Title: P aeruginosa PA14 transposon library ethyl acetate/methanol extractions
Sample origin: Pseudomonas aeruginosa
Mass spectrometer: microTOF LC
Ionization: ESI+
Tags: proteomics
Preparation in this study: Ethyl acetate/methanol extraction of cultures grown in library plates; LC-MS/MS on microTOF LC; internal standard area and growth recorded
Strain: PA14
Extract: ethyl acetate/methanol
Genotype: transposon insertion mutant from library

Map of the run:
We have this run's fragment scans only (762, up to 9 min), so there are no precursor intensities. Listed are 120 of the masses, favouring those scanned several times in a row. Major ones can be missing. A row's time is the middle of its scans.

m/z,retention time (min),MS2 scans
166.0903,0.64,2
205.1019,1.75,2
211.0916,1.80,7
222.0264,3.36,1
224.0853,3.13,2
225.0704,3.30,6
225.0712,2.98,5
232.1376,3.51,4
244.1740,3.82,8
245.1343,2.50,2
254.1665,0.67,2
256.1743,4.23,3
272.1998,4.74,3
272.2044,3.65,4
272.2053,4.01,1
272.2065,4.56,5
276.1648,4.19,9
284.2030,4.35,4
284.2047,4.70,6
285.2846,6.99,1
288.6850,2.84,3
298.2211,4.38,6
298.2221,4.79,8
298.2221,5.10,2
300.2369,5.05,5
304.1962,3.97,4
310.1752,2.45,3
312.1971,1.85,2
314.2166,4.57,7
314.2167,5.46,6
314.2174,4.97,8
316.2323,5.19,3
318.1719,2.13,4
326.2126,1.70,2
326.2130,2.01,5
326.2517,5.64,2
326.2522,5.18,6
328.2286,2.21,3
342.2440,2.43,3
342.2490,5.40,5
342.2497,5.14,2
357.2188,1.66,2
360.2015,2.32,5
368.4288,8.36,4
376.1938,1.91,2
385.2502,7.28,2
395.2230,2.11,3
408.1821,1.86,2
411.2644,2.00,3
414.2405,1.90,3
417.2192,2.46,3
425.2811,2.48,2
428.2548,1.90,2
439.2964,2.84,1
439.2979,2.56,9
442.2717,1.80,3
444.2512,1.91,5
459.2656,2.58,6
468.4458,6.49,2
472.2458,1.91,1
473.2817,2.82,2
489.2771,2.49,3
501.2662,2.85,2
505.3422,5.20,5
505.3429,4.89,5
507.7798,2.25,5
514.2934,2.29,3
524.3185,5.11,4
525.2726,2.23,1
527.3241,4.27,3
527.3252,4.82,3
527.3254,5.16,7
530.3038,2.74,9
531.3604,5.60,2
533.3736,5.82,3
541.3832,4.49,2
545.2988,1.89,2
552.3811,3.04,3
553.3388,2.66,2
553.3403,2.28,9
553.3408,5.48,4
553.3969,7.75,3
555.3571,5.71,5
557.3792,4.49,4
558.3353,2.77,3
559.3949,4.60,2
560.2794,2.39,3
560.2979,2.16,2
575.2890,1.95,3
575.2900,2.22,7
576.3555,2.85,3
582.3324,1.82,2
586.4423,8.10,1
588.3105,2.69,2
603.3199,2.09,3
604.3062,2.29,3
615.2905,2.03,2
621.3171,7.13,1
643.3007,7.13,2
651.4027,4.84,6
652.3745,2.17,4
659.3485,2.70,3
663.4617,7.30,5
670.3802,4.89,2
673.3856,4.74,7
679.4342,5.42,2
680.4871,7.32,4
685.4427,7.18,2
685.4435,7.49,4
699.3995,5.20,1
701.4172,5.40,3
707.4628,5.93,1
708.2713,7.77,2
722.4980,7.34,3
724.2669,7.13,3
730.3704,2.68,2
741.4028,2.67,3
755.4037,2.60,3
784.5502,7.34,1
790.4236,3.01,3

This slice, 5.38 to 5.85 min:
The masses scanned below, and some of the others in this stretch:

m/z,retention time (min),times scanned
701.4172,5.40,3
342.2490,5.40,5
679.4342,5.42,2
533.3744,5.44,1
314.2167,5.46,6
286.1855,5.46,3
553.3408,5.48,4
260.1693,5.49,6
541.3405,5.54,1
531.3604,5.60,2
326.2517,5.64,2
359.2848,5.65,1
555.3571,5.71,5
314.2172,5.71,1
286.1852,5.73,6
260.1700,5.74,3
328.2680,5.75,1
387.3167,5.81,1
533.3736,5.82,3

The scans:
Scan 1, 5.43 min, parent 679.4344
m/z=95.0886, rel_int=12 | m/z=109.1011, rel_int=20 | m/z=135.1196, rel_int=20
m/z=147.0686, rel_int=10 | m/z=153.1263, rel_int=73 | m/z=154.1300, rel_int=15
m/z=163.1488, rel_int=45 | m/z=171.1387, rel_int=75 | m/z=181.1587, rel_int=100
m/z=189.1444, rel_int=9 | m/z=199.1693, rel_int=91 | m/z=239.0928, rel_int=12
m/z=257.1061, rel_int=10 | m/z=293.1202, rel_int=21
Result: [M+H]+ of C34H62O13; a weak lead is CCCCCCCCCC(CC(=O)OC(CCCCCCC)CC(=O)O)OC1OC(C)C(O)C(O)C1OC1OC(C)C(O)C(O)C1O or something close to it.
Peak formulas, by exact mass:
  109.1011: C8H13+
  153.1263: C10H17O+
  163.1488: C12H19+
  171.1387: C10H19O2+
  181.1587: C12H21O+
  199.1693: C12H23O2+
  239.0928: C12H15O5+
Candidates for C34H62O13 [M+H]+, with the chance of each:
  0.17 CCCCCCCCCC(CC(=O)OC(CCCCCCC)CC(=O)O)OC1OC(C)C(O)C(O)C1OC1OC(C)C(O)C(O)C1O
  0.14 CCCCCCCCCC(CC(=O)O)OC(=O)CC(CCCCCCC)OC1OC(C)C(O)C(O)C1OC1OC(C)C(O)C(O)C1O
  0.69 other

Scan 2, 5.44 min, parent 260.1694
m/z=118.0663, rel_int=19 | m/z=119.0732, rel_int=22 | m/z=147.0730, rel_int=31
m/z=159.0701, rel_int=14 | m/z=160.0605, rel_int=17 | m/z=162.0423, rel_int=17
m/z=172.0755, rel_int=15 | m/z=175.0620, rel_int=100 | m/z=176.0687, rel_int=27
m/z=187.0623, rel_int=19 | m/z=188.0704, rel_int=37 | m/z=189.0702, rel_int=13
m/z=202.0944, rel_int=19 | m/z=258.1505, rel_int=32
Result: Reads as calcium adduct ion (CaC15H26N+). A better scan would help confirm this.

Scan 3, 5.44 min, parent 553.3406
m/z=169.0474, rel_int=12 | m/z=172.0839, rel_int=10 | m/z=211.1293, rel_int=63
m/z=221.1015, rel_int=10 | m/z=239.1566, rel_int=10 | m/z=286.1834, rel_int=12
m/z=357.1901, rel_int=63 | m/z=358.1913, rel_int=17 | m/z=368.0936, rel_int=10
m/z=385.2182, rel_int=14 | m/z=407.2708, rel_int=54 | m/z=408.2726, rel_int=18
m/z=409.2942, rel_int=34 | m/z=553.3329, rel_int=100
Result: C28H50NaO9+; most likely C28H50O9 as [M+Na]+. No structure assigned. A better scan would help confirm this.
Peak formulas, by exact mass:
  169.0474: C6H10NaO4+
  211.1293: C10H20NaO3+
  221.1015: C9H17O6+
  553.3329: C28H50NaO9+ (precursor)
Candidates for C28H50O9 [M+Na]+, with the chance of each:
  0.16 CCCCCCC=CCC(CC(=O)OC(CCCCCCC)CC(=O)O)OC1OC(C)C(O)C(O)C1O
  0.05 CCCCCCCC=CC(CC(=O)O)OC(=O)CC(CCCCCCC)OC1OC(C)C(O)C(O)C1O (in silico)
  0.79 other

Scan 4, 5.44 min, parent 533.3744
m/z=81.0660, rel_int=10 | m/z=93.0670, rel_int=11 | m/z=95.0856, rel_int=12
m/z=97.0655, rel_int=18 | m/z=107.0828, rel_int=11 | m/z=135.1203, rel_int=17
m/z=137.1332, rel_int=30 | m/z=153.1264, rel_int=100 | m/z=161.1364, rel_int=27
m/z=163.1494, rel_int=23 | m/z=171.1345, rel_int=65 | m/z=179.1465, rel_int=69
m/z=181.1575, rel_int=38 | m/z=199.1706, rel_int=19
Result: C28H53O9+; most likely C28H52O9 as [M+H]+. No structure assigned. A better scan would help confirm this.
Peak formulas, by exact mass:
  95.0856: C7H11+
  97.0655: C6H9O+
  137.1332: C10H17+
  153.1264: C10H17O+
  163.1494: C12H19+
  181.1575: C12H21O+
  199.1706: C12H23O2+

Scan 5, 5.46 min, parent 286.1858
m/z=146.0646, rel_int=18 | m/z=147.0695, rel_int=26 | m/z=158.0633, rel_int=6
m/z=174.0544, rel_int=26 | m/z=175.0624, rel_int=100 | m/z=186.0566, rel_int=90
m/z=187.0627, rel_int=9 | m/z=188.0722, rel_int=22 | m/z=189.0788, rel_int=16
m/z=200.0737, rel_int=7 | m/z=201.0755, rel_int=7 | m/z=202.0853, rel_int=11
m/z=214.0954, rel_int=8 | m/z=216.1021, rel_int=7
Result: Reads as calcium adduct ion (CaC15H29NNa+).

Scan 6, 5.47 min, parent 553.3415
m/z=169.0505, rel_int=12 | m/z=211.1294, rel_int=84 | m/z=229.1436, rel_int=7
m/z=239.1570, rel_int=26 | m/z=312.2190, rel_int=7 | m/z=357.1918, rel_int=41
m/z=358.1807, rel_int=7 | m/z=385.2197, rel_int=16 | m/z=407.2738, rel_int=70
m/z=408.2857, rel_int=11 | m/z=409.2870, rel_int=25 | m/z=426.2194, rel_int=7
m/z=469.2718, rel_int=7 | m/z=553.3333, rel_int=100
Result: C28H50NaO9+; most likely C28H50O9 as [M+Na]+. No structure assigned. A better scan would help confirm this.
Peak formulas, by exact mass:
  169.0505: C8H9O4+
  211.1294: C10H20NaO3+
  407.2738: C22H40NaO5+
  469.2718: C23H42NaO8+ loss of C5H8O
  553.3333: C28H50NaO9+ (precursor)
Candidates for C28H50O9 [M+Na]+, with the chance of each:
  0.15 CCCCCCC=CCC(CC(=O)OC(CCCCCCC)CC(=O)O)OC1OC(C)C(O)C(O)C1O
  0.05 CCCCCCCC=CC(CC(=O)O)OC(=O)CC(CCCCCCC)OC1OC(C)C(O)C(O)C1O (in silico)
  0.80 other

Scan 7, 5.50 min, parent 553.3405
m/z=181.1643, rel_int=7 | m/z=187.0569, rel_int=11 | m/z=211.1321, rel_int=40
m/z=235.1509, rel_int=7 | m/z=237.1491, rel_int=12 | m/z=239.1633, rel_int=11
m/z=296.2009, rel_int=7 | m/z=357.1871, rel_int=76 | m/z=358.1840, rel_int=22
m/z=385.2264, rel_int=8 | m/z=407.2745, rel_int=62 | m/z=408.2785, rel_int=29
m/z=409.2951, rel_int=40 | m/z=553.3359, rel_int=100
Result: C28H50NaO9+; most likely C28H50O9 as [M+Na]+. No structure assigned. A better scan would help confirm this.
Peak formulas, by exact mass:
  187.0569: C6H12NaO5+
  237.1491: C14H21O3+
  385.2264: C20H33O7+
  407.2745: C22H40NaO5+
  553.3359: C28H50NaO9+ (precursor)
Candidates for C28H50O9 [M+Na]+, with the chance of each:
  0.16 CCCCCCC=CCC(CC(=O)OC(CCCCCCC)CC(=O)O)OC1OC(C)C(O)C(O)C1O
  0.05 CCCCCCCC=CC(CC(=O)O)OC(=O)CC(CCCCCCC)OC1OC(C)C(O)C(O)C1O (in silico)
  0.79 other

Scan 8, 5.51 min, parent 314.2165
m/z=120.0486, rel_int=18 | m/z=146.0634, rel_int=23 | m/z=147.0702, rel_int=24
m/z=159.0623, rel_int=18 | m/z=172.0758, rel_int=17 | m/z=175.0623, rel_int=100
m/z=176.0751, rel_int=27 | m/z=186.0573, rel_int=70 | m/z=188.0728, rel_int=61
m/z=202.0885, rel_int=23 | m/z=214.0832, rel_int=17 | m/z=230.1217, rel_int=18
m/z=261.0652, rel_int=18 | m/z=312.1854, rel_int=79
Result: Likely metal adduct ion. A better scan would help confirm this.

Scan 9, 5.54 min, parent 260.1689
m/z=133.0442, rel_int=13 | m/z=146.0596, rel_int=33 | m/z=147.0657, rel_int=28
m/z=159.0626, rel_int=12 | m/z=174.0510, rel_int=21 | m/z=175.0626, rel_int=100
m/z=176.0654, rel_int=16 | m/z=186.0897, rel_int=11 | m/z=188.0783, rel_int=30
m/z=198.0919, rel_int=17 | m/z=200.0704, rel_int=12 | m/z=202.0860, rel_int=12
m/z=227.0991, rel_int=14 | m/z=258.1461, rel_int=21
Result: Reads as calcium adduct ion (CaC15H26N+). A better scan would help confirm this.

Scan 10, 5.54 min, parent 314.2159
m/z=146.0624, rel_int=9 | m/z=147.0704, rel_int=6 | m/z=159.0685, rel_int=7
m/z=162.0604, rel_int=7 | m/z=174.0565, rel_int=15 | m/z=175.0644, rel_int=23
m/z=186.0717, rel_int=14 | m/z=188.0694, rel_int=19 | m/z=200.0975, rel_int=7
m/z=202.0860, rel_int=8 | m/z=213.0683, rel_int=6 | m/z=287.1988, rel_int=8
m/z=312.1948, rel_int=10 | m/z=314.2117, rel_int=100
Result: Best ion formula, uncertain: C20H28NO2+. A better scan would help confirm this.
Peak formulas, by exact mass:
  174.0565: C10H8NO2+
  188.0694: C11H10NO2+
  202.0860: C12H12NO2+
  287.1988: C19H27O2+ loss of HCN
  314.2117: C20H28NO2+ (precursor)
Candidates for C20H27NO2 [M+H]+, with the chance of each:
  0.21 1-hydroxy-2-[(Z)-undec-4-enyl]quinolin-4-one, CCCCCCC=CCCCc1cc(=O)c2ccccc2n1O
  0.03 1-methoxy-3-methyl-2-[(E)-non-2-enyl]quinolin-4-one, CCCCCCC=CCc1c(C)c(=O)c2ccccc2n1OC
  0.76 other

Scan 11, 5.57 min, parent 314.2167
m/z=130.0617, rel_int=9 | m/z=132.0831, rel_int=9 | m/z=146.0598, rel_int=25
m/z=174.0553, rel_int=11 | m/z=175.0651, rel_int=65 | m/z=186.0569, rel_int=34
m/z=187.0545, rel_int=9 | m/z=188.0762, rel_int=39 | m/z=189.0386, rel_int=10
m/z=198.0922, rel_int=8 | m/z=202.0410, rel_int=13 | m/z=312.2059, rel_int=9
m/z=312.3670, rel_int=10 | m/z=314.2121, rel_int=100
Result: Likely metal adduct ion. A better scan would help confirm this.

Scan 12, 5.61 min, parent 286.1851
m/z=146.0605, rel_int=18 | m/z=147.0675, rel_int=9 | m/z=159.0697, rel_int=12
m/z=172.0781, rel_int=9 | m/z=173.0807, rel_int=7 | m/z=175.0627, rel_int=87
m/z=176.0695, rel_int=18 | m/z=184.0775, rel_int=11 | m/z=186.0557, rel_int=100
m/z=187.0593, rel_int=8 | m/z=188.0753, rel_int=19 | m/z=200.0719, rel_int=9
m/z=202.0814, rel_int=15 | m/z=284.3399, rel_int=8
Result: C18H24NO2+; most likely C18H23NO2 as [M+H]+. No structure assigned.
Peak formulas, by exact mass:
  146.0605: C9H8NO+
  176.0695: C10H10NO2+
  184.0775: C12H10NO+
  186.0557: C11H8NO2+
  200.0719: C12H10NO2+ loss of C6H14
Candidates for C18H23NO2 [M+H]+, with the chance of each:
  0.23 1-hydroxy-2-(non-1-en-1-yl)quinolin-4-one, CCCCCCCC=Cc1cc(=O)c2ccccc2n1O
  0.77 other

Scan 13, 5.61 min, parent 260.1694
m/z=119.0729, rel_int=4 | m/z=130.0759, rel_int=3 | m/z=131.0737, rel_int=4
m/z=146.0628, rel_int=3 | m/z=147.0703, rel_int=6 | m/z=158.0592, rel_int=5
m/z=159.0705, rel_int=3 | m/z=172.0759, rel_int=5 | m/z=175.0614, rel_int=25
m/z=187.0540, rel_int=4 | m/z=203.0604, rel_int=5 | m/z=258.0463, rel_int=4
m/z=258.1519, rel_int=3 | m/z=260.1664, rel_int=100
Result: Reads as calcium adduct ion (CaC15H26N+). A better scan would help confirm this.

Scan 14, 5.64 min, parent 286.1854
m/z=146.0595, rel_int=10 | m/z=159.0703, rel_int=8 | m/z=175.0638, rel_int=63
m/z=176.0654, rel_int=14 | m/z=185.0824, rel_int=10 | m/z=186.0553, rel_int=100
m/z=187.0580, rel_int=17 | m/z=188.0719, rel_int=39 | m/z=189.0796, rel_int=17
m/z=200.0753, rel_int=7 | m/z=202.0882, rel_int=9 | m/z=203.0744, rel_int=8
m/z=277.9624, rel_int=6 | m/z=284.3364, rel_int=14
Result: Reads as calcium adduct ion (CaC15H29NNa+).

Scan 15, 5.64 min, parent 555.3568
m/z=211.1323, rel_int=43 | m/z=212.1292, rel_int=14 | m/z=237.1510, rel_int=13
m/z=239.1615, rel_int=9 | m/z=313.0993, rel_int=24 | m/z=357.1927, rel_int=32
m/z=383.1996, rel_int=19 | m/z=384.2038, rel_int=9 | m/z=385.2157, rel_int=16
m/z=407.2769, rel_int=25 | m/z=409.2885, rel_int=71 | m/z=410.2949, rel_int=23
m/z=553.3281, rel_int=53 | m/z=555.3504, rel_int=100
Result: Best ion formula, uncertain: C28H52NaO9+. A better scan would help confirm this.
Peak formulas, by exact mass:
  237.1510: C14H21O3+
  357.1927: C18H29O7+
  383.1996: C18H32NaO7+
  385.2157: C18H34NaO7+
  407.2769: C22H40NaO5+
  409.2885: C22H42NaO5+
  555.3504: C28H52NaO9+ (precursor)
Candidates for C28H52O9 [M+Na]+, with the chance of each:
  0.22 CCCCCCCCCC(CC(=O)O)OC(=O)CC(CCCCCCC)OC1OC(C)C(O)C(O)C1O
  0.08 CCCCCCCCCC(CC(=O)OC(CCCCCCC)CC(=O)O)OC1OC(C)C(O)C(O)C1O
  0.70 other

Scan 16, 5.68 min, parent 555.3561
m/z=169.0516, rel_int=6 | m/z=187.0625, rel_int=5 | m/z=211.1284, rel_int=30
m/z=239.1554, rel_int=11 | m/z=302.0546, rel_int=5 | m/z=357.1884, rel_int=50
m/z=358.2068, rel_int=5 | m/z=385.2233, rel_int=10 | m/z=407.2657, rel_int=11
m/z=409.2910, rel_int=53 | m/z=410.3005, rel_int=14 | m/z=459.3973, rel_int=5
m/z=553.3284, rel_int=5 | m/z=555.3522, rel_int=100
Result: Best ion formula, uncertain: C28H52NaO9+. A better scan would help confirm this.
Peak formulas, by exact mass:
  211.1284: C10H20NaO3+
  407.2657: C20H39O8+
  409.2910: C22H42NaO5+
  555.3522: C28H52NaO9+ (precursor)
Candidates for C28H52O9 [M+Na]+, with the chance of each:
  0.26 CCCCCCCCCC(CC(=O)O)OC(=O)CC(CCCCCCC)OC1OC(C)C(O)C(O)C1O
  0.09 CCCCCCCCCC(CC(=O)OC(CCCCCCC)CC(=O)O)OC1OC(C)C(O)C(O)C1O
  0.65 other

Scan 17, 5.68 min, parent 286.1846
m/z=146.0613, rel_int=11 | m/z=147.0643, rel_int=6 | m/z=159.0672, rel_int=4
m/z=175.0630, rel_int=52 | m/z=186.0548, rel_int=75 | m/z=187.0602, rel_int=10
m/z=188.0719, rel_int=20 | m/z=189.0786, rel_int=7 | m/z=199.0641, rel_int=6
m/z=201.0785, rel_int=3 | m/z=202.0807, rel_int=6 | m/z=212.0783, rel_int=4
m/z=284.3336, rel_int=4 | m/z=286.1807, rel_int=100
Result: Reads as calcium adduct ion (CaC17H28N+).

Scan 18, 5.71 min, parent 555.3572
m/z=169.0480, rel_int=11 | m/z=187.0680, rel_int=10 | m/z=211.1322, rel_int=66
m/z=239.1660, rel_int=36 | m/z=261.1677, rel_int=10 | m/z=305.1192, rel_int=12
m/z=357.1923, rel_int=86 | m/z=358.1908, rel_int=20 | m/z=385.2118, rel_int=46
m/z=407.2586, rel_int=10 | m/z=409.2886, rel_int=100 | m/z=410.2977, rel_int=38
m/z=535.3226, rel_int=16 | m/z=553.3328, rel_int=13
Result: C28H52NaO9+; most likely C28H52O9 as [M+Na]+. No structure assigned. A better scan would help confirm this.
Peak formulas, by exact mass:
  239.1660: C14H23O3+
  261.1677: C13H25O5+
  409.2886: C22H42NaO5+
Candidates for C28H52O9 [M+Na]+, with the chance of each:
  0.32 CCCCCCCCCC(CC(=O)O)OC(=O)CC(CCCCCCC)OC1OC(C)C(O)C(O)C1O
  0.08 CCCCCCCCCC(CC(=O)OC(CCCCCCC)CC(=O)O)OC1OC(C)C(O)C(O)C1O
  0.60 other

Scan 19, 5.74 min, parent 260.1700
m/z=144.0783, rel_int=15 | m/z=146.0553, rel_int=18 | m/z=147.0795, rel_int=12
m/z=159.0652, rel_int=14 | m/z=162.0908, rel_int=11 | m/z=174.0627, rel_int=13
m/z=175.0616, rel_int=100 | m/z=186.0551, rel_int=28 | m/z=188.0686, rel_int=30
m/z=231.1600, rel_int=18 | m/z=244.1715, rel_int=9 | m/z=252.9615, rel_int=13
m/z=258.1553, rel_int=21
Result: Reads as calcium adduct ion (CaC15H26N+). A better scan would help confirm this.

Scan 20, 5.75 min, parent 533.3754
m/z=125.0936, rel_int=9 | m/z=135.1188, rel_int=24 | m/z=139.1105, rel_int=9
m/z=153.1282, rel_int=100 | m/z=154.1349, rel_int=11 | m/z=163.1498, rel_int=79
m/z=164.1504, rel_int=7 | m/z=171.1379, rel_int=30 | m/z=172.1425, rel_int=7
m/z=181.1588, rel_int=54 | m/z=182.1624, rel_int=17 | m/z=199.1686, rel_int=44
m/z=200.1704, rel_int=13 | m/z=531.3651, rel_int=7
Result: [M+H]+ of C28H52O9; a weak lead is CCCCCCCCCC(CC(=O)OC(CCCCCCC)CC(=O)O)OC1OC(C)C(O)C(O)C1O or something close to it.
Peak formulas, by exact mass:
  139.1105: C9H15O+
  153.1282: C10H17O+
  163.1498: C12H19+
  171.1379: C10H19O2+
  181.1588: C12H21O+
  199.1686: C12H23O2+
Candidates for C28H52O9 [M+H]+, with the chance of each:
  0.26 CCCCCCCCCC(CC(=O)OC(CCCCCCC)CC(=O)O)OC1OC(C)C(O)C(O)C1O
  0.18 CCCCCCCCCC(CC(=O)O)OC(=O)CC(CCCCCCC)OC1OC(C)C(O)C(O)C1O
  0.56 other

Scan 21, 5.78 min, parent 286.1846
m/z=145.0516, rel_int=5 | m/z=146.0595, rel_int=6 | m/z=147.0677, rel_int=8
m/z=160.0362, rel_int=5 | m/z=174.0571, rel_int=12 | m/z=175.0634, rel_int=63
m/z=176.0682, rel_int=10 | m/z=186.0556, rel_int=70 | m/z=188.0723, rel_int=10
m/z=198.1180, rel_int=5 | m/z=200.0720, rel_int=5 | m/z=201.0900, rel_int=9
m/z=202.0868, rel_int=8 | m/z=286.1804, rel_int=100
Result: Reads as calcium adduct ion (CaC15H29NNa+).

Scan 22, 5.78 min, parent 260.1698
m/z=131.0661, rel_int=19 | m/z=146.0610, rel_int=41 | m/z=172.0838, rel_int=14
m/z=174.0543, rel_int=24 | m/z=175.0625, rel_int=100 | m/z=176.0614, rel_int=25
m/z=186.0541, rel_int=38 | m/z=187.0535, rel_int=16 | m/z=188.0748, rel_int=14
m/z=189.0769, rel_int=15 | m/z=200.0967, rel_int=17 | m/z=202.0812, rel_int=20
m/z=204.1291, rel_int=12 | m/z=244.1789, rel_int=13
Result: Reads as calcium adduct ion (CaC15H26N+). A better scan would help confirm this.

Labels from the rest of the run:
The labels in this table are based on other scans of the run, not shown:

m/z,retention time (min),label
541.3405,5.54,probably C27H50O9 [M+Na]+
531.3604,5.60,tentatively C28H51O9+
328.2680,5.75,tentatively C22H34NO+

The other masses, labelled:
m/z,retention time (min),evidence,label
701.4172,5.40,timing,probably [M+Na]+ of the molecule that gives 679.4342 (C34H62O13)
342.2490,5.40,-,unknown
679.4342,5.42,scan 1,"tentatively CCCCCCCCCC(CC(=O)OC(CCCCCCC)CC(=O)O)OC1OC(C)C(O)C(O)C1OC1OC(C)C(O)C(O)C1O or an isomer, C34H62O13 [M+H]+"
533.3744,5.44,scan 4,probably C28H52O9 [M+H]+
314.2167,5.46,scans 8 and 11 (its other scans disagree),probably a metal adduct ion
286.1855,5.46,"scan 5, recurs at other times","probably a calcium adduct ion (perhaps background, or a peak's tail)"
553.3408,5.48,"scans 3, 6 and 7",probably C28H50O9 [M+Na]+
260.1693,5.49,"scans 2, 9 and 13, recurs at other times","probably a calcium adduct ion (perhaps background, or a peak's tail)"
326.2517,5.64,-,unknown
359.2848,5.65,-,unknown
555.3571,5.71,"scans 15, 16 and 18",probably C28H52O9 [M+Na]+
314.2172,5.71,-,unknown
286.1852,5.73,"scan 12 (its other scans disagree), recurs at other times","probably C18H23NO2 [M+H]+ (perhaps background, or a peak's tail)"
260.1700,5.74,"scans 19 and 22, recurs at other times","probably a calcium adduct ion (perhaps background, or a peak's tail)"
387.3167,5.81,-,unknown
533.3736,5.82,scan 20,"tentatively CCCCCCCCCC(CC(=O)OC(CCCCCCC)CC(=O)O)OC1OC(C)C(O)C(O)C1O or an isomer, C28H52O9 [M+H]+"

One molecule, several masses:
- At 5.42 min, 2 masses probably come from one molecule, tentatively CCCCCCCCCC(CC(=O)OC(CCCCCCC)CC(=O)O)OC1OC(C)C(O)C(O)C1OC1OC(C)C(O)C(O)C1O or an isomer (C34H62O13): 679.4342 [M+H]+ and 701.4172 [M+Na]+.